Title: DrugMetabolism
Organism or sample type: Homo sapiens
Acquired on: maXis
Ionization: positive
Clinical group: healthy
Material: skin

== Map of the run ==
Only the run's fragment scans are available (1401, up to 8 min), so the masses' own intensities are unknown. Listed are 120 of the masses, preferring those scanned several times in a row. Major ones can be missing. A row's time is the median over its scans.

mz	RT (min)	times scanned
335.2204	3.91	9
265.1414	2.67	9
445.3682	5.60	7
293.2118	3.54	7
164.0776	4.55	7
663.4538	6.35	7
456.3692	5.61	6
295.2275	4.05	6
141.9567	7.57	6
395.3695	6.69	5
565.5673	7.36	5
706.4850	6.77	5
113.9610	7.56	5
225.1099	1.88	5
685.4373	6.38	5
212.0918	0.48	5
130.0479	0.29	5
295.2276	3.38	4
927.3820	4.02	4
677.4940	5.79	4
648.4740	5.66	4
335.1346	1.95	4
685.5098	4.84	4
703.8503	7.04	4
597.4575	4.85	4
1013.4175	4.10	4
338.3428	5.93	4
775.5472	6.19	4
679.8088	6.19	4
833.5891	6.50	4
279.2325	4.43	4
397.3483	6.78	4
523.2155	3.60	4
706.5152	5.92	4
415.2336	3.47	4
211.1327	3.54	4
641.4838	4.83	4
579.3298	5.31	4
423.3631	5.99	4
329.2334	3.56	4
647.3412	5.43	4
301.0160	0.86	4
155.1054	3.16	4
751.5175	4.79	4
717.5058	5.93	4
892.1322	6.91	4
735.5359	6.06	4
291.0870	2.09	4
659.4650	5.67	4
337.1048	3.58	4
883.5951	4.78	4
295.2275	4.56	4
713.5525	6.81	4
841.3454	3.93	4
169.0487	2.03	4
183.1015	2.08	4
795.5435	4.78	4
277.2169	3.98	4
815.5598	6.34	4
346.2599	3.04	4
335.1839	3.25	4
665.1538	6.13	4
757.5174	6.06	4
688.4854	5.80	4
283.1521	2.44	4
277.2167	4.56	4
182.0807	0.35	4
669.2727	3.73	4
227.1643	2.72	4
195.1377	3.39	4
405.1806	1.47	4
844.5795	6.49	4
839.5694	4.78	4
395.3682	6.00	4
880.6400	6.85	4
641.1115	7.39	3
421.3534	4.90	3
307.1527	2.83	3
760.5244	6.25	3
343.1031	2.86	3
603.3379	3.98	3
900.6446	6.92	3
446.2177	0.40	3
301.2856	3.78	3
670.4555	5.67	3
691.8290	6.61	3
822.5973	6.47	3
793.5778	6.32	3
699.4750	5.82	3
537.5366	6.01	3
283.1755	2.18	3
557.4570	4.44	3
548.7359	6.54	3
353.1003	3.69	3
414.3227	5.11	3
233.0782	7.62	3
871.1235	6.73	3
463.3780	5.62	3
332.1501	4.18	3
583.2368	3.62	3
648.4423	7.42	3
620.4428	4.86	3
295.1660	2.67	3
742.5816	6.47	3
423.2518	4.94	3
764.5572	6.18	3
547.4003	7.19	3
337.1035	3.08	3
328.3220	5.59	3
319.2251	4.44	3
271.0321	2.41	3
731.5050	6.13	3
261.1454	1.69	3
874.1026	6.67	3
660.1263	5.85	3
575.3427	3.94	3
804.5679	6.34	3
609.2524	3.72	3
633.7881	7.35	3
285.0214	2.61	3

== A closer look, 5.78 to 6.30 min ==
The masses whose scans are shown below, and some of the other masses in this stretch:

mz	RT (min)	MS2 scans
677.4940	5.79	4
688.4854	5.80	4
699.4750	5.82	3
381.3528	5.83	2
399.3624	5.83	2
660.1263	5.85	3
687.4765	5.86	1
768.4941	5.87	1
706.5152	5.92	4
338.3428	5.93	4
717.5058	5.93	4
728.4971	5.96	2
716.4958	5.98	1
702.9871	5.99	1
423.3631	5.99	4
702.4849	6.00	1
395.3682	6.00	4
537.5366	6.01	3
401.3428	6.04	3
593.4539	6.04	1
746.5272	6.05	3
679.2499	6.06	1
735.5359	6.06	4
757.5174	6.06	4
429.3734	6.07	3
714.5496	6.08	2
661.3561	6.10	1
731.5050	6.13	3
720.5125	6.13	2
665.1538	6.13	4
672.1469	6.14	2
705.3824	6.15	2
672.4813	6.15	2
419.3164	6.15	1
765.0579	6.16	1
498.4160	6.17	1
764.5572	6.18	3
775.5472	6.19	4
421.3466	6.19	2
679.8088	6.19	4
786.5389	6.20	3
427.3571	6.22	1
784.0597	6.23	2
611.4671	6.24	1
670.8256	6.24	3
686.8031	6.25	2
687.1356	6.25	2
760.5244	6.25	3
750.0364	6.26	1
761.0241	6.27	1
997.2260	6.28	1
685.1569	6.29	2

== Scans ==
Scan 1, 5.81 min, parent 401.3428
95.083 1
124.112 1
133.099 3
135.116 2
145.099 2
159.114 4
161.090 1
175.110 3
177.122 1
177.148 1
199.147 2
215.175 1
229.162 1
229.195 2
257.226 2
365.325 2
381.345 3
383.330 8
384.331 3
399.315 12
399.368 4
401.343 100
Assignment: Losses from the precursor: H2O to 383.330. Assigned product ions: 383.330 C27H43O+, 175.110 C12H15O+, 133.099 C10H13+. Tentative composition C27H45O2+.

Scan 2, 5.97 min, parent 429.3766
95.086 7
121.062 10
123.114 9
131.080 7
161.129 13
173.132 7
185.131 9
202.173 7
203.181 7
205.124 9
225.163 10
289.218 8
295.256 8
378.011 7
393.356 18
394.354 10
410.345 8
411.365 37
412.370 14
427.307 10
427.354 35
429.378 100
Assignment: Losses from the precursor: H2O to 411.365, 2 H2O to 393.356. Low-mass fragments fit 95.086 C7H11+.

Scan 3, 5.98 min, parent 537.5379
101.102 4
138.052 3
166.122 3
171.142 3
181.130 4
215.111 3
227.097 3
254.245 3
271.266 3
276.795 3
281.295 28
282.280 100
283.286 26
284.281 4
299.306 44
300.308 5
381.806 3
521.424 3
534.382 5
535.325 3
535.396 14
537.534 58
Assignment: Fragments: 299.306 C18H39N2O+, 282.280 C18H36NO+, 281.295 C18H37N2+. [M+H]+ of C34H68N2O2; a weak lead is N-[2-(hexadecanoylamino)ethyl]hexadecanamide, CCCCCCCCCCCCCCCC(=O)NCCNC(=O)CCCCCCCCCCCCCCC or something close to it. Class: Fatty Acyls.

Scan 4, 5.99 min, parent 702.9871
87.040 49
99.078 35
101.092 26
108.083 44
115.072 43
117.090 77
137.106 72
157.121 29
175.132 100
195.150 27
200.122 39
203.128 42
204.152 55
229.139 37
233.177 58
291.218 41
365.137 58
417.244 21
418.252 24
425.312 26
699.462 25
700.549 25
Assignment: Assigned ions: 137.106 C8H13N2+, 117.090 C6H13O2+. Formula C18H21FN4O18S2 ([M+K]+), rings plus double bonds: 10. No structure assigned.

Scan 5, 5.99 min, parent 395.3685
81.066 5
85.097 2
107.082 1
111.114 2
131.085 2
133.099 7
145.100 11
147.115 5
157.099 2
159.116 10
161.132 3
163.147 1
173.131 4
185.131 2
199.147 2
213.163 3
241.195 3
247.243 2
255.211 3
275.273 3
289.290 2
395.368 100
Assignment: Tentative composition C29H47+. Class: Steroids and steroid derivatives.
Possible structures (probability): Ikshusterol, CCC(CCC(C)C1CCC2C3C(O)C=C4CC(O)CCC4(C)C3CCC12C)C(C)C as [M+H-2H2O]+ 0.19; Stigmast-4-ene-3,6-diol, CCC(CCC(C)C1CCC2C3CC(O)C4=CC(O)CCC4(C)C3CCC12C)C(C)C as [M+H-2H2O]+ 0.04; CCC(CCC(C)C1CCC2C3C=CC4=CC=CCC4(C)C3CCC12C)C(C)C as [M+H]+ 0.04; other 0.73

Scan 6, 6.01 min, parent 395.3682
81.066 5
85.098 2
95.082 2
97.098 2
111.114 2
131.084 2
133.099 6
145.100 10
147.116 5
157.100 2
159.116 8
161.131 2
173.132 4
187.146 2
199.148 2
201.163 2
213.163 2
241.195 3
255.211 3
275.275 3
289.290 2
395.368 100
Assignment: Tentative composition C29H47+. Class: Steroids and steroid derivatives.
Possible structures (probability): Ikshusterol, CCC(CCC(C)C1CCC2C3C(O)C=C4CC(O)CCC4(C)C3CCC12C)C(C)C as [M+H-2H2O]+ 0.19; Stigmast-4-ene-3,6-diol, CCC(CCC(C)C1CCC2C3CC(O)C4=CC(O)CCC4(C)C3CCC12C)C(C)C as [M+H-2H2O]+ 0.04; CCC(CCC(C)C1CCC2C3C=CC4=CC=CCC4(C)C3CCC12C)C(C)C as [M+H]+ 0.04; other 0.73

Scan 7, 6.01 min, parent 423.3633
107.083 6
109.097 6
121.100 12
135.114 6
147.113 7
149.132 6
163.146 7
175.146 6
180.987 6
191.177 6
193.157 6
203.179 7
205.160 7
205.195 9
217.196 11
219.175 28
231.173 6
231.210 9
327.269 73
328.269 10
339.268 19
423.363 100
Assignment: Fragments: 339.268 C24H35O+, 327.269 C23H35O+, 219.175 C15H23O+. Likely formula C30H46O ([M+H]+, ion C30H47O+).

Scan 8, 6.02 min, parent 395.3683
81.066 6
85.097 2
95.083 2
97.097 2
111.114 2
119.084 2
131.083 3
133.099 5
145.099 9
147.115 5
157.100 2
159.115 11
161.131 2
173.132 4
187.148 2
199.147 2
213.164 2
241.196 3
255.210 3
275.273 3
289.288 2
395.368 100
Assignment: Assigned product ions: 159.115 C12H15+, 145.099 C11H13+, 133.099 C10H13+. Tentative composition C29H47+. Class: Steroids and steroid derivatives.
Possible structures (probability): Ikshusterol, CCC(CCC(C)C1CCC2C3C(O)C=C4CC(O)CCC4(C)C3CCC12C)C(C)C as [M+H-2H2O]+ 0.19; Stigmast-4-ene-3,6-diol, CCC(CCC(C)C1CCC2C3CC(O)C4=CC(O)CCC4(C)C3CCC12C)C(C)C as [M+H-2H2O]+ 0.04; CCC(CCC(C)C1CCC2C3C=CC4=CC=CCC4(C)C3CCC12C)C(C)C as [M+H]+ 0.04; other 0.73

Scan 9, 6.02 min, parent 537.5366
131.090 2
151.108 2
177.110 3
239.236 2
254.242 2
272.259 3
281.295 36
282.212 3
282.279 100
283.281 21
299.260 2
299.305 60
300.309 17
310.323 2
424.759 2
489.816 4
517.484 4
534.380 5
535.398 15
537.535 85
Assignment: Assigned ions: 299.305 C18H39N2O+, 282.279 C18H36NO+, 281.295 C18H37N2+. [M+H]+ of C34H68N2O2; a weak lead is N-[2-(hexadecanoylamino)ethyl]hexadecanamide, CCCCCCCCCCCCCCCC(=O)NCCNC(=O)CCCCCCCCCCCCCCC or something close to it. Class: Fatty Acyls.

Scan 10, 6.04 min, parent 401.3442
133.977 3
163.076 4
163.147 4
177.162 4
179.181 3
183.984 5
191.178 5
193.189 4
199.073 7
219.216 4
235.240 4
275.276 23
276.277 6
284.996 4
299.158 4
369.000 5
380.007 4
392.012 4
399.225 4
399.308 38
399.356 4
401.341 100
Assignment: Tentative composition C27H45O2+. A better scan would help confirm this.

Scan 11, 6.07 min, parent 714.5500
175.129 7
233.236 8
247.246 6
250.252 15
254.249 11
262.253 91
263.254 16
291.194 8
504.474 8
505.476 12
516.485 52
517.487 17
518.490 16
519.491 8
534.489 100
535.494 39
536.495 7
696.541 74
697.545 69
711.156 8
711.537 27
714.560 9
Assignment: Losses from the precursor: H2O to 696.541, C6H12O6 to 534.489. Assigned ions: 696.541 C40H74NO8+, 534.489 C34H64NO3+, 262.253 C18H32N+, 250.252 C17H32N+. Tentatively the lipid HexCer 34:2;O3 (C40H75NO9, [M+H]+).

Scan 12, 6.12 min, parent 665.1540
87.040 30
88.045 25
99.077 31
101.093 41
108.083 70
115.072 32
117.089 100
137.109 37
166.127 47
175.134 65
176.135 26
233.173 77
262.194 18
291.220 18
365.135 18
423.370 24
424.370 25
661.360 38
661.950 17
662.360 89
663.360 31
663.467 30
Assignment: Unassigned.

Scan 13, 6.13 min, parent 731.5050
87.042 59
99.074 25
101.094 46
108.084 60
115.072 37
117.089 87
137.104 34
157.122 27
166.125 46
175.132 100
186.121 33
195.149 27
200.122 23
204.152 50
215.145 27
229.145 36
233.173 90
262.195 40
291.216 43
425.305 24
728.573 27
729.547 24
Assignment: Tentative composition C41H73NaO7P+. Another ion of the same compound would help confirm this.

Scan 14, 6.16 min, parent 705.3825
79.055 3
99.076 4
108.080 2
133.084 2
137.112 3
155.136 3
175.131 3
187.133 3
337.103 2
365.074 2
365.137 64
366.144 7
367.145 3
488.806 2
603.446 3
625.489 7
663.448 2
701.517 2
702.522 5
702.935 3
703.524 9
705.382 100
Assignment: Candidate ion formulas, none certain: C38H57O12+, score 0.14.

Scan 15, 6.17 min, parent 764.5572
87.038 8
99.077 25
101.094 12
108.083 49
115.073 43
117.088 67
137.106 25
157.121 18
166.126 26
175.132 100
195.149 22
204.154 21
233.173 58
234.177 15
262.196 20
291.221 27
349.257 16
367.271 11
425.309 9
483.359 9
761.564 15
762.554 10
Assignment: Tentative composition C42H79NNaO9+. Another ion of the same compound would help confirm this. Much of the strong signal is not assigned to this ion.

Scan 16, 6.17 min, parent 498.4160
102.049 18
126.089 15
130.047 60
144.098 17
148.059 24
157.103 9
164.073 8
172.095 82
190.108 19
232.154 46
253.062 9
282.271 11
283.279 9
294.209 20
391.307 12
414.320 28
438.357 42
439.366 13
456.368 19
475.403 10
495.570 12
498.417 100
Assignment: Losses from the precursor: C3H6 to 456.368. Assigned ions: 438.357 C26H48NO4+, 414.320 C23H44NO5+, 232.154 C11H22NO4+, 172.095 C8H14NO3+. Tentative composition C29H56NO5+.
Possible structures for C29H55NO5 [M+H]+ (probability): 2-(octadecanoylamino)-5-oxo-8-propoxyoctanoic acid, CCCCCCCCCCCCCCCCCC(=O)NC(CCC(=O)CCCOCCC)C(=O)O 0.15; 4-(henicosanoylamino)-4-methylheptanedioic acid, CCCCCCCCCCCCCCCCCCCCC(=O)NC(C)(CCC(=O)O)CCC(=O)O 0.07; other 0.78

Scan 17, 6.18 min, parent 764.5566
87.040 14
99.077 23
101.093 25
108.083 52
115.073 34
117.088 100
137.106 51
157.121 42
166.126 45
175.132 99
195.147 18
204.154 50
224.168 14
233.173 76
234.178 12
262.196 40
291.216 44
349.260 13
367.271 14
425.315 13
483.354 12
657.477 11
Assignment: Tentative composition C42H79NNaO9+. Another ion of the same compound would help confirm this. Much of the strong signal is not assigned to this ion.

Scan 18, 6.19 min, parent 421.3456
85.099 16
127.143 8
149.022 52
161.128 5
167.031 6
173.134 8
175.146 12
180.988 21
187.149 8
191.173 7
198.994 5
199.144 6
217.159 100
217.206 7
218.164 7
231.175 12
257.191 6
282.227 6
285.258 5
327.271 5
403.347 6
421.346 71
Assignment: Tentative composition C30H45O+. A better scan would help confirm this.
Possible structures for C30H46O2 [M+H-H2O]+ (probability): CC(C)C1C(O)CC2(C)CCC3(C)C(=CCC4C5(C)C=CC(=O)C(C)(C)C5CCC43C)C12 0.10; other 0.90

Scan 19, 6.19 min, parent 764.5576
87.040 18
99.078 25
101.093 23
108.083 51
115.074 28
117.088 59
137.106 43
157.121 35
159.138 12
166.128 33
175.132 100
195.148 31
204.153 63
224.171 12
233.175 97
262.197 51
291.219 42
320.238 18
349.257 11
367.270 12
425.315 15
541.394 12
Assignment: Tentative composition C42H79NNaO9+. Another ion of the same compound would help confirm this.

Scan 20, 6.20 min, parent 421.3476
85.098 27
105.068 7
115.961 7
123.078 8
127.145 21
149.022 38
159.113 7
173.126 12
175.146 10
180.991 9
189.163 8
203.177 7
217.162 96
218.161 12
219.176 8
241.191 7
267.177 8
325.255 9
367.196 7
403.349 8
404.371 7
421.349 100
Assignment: Tentative composition C30H45O+. A better scan would help confirm this. Much of the strong signal is not assigned to this ion.

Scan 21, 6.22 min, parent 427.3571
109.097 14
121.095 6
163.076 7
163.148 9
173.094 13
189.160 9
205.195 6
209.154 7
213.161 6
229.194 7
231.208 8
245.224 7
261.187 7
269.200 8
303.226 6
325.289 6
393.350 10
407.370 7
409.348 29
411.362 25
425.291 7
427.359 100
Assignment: Losses from the precursor: H2O to 409.348. Assigned product ions: 409.348 C29H45O+, 245.224 C18H29+, 231.208 C17H27+, 229.194 C17H25+, 173.094 C12H13O+, 163.148 C12H19+. Tentative composition C29H47O2+.

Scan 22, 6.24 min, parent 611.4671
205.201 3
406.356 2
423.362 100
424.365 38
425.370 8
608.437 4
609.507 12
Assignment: Likely formula C39H62O5 ([M+H]+, ion C39H63O5+). A better scan would help confirm this.

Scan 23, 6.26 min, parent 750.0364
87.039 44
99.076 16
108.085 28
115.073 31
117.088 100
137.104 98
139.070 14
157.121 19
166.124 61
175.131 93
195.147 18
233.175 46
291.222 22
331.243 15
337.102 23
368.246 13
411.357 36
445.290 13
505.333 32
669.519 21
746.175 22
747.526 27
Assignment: No confident match or formula.

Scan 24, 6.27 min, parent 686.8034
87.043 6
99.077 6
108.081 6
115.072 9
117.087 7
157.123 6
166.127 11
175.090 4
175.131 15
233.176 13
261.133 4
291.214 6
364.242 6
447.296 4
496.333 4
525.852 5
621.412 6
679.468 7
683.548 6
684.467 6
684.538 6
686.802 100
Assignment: Low-mass fragments fit 108.081 C7H10N+, 87.043 C4H7O2+.

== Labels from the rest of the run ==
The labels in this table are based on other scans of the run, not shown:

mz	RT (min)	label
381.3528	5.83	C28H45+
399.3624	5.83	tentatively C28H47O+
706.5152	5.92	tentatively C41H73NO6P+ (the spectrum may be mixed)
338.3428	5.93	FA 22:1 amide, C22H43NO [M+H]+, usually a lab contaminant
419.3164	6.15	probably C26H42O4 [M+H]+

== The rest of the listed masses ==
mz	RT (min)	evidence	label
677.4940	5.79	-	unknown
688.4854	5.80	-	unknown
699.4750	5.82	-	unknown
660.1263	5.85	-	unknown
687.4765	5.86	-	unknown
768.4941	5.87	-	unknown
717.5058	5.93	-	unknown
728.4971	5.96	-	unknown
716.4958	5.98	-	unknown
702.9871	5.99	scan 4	probably C18H21FN4O18S2 [M+K]+
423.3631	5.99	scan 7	probably C30H46O [M+H]+
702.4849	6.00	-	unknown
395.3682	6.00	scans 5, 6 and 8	tentatively C29H47+
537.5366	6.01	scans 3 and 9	tentatively N-[2-(hexadecanoylamino)ethyl]hexadecanamide or an isomer, C34H68N2O2 [M+H]+, usually a lab contaminant
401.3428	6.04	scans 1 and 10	tentatively C27H45O2+
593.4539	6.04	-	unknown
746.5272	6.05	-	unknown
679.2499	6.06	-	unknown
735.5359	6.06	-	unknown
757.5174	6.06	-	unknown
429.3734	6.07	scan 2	unknown
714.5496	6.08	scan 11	tentatively HexCer 34:2;O3, C40H75NO9 [M+H]+
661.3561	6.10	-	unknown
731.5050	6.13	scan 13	tentatively C41H73NaO7P+
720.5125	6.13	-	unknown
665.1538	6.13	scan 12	unknown
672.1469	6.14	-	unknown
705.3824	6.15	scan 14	unknown
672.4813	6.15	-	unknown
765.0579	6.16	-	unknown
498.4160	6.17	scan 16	tentatively C29H56NO5+
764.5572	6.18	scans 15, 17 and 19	tentatively C42H79NNaO9+ (the spectrum may be mixed)
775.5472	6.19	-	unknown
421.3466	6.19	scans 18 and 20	tentatively C30H45O+
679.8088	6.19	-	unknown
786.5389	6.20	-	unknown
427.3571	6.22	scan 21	tentatively C29H47O2+
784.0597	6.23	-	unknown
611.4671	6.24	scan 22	probably C39H62O5 [M+H]+
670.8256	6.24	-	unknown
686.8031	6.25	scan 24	unknown
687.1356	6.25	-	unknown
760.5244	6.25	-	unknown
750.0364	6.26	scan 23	unknown
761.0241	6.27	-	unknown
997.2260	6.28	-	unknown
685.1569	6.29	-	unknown